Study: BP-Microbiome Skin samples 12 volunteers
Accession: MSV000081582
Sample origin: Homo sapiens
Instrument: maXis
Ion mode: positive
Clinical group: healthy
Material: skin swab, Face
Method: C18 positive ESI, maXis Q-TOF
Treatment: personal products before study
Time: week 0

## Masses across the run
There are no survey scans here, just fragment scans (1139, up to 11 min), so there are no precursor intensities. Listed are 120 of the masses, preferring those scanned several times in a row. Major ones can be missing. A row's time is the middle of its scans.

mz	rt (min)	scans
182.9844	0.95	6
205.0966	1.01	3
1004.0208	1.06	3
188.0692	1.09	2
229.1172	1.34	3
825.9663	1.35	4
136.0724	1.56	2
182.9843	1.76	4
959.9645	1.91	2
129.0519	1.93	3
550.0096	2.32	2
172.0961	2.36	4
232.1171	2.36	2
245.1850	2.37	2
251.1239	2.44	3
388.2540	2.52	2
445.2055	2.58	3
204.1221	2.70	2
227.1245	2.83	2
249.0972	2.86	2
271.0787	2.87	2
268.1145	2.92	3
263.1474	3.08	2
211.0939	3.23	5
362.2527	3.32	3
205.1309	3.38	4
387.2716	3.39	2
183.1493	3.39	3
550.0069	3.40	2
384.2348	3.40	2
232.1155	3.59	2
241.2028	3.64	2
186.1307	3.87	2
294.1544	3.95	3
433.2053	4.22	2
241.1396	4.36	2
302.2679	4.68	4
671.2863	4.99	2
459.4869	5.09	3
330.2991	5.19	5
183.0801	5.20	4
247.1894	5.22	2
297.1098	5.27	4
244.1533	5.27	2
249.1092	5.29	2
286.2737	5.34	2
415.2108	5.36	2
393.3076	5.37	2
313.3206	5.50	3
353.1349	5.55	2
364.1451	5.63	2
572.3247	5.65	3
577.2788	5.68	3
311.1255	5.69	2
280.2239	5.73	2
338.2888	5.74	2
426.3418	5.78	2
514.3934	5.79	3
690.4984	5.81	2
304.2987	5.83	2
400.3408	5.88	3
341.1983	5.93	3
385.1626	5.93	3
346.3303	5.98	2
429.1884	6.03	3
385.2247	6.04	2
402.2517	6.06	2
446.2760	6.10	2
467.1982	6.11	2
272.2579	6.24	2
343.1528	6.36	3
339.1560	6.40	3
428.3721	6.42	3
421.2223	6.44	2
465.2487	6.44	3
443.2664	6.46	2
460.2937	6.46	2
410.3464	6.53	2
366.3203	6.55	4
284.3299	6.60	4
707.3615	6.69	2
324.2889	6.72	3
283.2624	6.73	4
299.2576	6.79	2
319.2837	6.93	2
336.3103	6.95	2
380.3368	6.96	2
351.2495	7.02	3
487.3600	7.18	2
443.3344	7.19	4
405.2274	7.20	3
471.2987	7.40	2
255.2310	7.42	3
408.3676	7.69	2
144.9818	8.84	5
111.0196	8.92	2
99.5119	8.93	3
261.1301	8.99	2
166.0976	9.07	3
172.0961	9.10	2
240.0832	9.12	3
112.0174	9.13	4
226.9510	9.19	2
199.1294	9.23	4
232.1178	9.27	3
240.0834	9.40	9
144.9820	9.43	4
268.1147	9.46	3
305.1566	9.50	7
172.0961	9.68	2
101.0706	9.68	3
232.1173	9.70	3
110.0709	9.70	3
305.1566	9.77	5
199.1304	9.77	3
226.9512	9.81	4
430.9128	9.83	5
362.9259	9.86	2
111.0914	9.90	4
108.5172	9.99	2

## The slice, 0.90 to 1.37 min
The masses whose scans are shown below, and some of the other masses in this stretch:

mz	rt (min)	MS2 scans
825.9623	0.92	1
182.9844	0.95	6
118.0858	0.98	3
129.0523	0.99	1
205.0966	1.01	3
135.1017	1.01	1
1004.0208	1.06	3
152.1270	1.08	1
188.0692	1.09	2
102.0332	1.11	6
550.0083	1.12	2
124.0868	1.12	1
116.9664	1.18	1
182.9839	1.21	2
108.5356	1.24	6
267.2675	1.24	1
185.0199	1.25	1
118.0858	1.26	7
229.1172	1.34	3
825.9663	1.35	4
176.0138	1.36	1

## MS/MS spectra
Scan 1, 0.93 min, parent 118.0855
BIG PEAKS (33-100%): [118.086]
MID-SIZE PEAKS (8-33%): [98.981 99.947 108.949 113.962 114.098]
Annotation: Best ion formula, uncertain: C5H12NO2+. This scan alone may not settle the call.

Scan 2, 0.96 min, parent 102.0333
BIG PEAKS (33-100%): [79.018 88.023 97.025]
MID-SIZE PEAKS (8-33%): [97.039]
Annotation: Best ion formula, uncertain: C7H4N+. May be an in-source fragment. Much of the strong signal is not assigned to this ion.

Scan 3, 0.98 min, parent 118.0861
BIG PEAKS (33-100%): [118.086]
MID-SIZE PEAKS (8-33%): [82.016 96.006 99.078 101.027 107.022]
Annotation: Best ion formula, uncertain: C5H12NO2+.

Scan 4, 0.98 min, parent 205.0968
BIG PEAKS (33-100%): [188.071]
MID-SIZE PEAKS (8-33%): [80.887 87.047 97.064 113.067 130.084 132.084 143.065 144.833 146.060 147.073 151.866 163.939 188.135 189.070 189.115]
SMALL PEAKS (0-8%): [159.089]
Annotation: Fragments: 188.071 C11H10NO2+, 146.060 C9H8NO+. Likely formula C11H12N2O2 ([M+H]+, ion C11H13N2O2+). Much of the strong signal is not assigned to this ion.

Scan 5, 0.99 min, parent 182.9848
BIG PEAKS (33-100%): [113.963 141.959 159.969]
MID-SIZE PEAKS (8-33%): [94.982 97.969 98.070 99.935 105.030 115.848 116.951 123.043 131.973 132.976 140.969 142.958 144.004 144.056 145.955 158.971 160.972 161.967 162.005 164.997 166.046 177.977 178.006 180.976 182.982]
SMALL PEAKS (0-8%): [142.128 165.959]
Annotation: Likely inorganic or metal-containing ion. This scan alone may not settle the call. Estimated probability 0.78.

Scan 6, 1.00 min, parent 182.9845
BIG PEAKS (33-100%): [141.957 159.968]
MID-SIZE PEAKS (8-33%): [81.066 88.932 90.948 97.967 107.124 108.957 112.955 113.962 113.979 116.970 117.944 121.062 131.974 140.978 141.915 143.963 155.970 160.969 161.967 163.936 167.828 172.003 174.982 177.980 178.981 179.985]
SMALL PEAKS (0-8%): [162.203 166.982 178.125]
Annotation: Likely inorganic or metal-containing ion. This scan alone may not settle the call. Estimated probability 0.78.

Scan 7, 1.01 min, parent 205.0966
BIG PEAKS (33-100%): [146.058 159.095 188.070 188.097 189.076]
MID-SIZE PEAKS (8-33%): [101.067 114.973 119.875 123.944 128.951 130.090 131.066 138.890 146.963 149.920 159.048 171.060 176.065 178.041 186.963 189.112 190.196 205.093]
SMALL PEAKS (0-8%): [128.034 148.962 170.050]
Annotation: Assigned product ions: 188.070 C11H10NO2+, 146.058 C9H8NO+. Likely formula C11H12N2O2 ([M+H]+, ion C11H13N2O2+). Much of the strong signal is not assigned to this ion.

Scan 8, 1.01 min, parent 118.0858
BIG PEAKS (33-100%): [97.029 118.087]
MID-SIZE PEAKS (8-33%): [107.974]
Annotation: Composition C5H12NO2+; not identified further. This scan alone may not settle the call.

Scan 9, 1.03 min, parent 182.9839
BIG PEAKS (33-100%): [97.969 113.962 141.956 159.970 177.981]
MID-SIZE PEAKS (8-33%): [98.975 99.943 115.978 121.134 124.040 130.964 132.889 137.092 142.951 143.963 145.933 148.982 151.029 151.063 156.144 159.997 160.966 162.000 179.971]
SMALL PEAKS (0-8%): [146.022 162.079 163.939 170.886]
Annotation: Likely inorganic or metal-containing ion. This scan alone may not settle the call. Estimated probability 0.78.

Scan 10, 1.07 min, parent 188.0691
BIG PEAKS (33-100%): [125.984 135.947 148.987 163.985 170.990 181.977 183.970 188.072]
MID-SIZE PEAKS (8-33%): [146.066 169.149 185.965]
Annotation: Composition C11H10NO2+; not identified further. This scan alone may not settle the call. Much of the strong signal is not assigned to this ion.

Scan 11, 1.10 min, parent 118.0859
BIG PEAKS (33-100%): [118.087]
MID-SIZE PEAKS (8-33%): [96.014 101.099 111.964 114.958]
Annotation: Composition C5H12NO2+; not identified further. This scan alone may not settle the call.

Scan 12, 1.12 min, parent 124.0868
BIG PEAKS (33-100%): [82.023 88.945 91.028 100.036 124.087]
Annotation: Best ion formula, uncertain: C6H10N3+. This scan alone may not settle the call.

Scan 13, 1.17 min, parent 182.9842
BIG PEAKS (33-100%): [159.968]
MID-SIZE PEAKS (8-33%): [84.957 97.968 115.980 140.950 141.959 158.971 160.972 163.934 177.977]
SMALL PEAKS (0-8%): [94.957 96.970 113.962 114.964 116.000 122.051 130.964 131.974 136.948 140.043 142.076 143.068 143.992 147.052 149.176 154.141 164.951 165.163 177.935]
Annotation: Likely inorganic or metal-containing ion. Estimated probability 0.80.

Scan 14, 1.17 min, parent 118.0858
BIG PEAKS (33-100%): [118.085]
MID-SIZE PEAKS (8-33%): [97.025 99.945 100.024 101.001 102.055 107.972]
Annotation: Best ion formula, uncertain: C5H12NO2+.

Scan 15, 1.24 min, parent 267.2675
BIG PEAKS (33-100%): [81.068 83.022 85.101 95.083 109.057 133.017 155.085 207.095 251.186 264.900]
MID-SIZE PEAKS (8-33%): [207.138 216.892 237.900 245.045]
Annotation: Best ion formula, uncertain: C18H35O+. Much of the strong signal is not assigned to this ion.

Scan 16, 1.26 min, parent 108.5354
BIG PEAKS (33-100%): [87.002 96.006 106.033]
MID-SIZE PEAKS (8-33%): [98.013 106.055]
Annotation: Likely inorganic or metal-containing ion. This scan alone may not settle the call. Estimated probability 0.54.

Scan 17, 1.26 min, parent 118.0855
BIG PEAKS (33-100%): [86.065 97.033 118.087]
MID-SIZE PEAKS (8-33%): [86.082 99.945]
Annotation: Best ion formula, uncertain: C5H12NO2+. This scan alone may not settle the call. Much of the strong signal is not assigned to this ion.

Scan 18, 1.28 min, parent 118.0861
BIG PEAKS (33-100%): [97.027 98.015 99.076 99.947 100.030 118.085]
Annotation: Best ion formula, uncertain: C5H12NO2+. Much of the strong signal is not assigned to this ion.

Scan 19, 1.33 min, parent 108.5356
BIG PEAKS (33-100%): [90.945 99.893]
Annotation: Likely inorganic or metal-containing ion. This scan alone may not settle the call. Estimated probability 0.76.

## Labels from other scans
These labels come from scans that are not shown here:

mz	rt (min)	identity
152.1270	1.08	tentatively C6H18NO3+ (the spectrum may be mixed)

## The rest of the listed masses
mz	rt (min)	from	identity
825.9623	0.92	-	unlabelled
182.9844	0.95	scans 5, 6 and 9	probably an inorganic or metal-containing ion
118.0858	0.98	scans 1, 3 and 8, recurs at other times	tentatively C5H12NO2+ (perhaps background, or a peak's tail)
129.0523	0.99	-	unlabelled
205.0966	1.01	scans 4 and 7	probably C11H12N2O2 [M+H]+ (the spectrum may be mixed)
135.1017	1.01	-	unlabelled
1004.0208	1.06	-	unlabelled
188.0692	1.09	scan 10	probably C11H10NO2+ (the spectrum may be mixed)
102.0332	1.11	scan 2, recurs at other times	tentatively C7H4N+ (the spectrum may be mixed) (perhaps background, or a peak's tail)
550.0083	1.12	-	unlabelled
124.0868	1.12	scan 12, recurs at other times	tentatively C6H10N3+ (perhaps background, or a peak's tail)
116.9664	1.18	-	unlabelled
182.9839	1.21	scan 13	probably an inorganic or metal-containing ion
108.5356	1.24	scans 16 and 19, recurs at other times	probably an inorganic or metal-containing ion (perhaps background, or a peak's tail)
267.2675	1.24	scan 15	tentatively C18H35O+ (the spectrum may be mixed)
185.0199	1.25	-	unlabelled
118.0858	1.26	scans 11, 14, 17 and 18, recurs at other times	probably C5H12NO2+ (perhaps background, or a peak's tail)
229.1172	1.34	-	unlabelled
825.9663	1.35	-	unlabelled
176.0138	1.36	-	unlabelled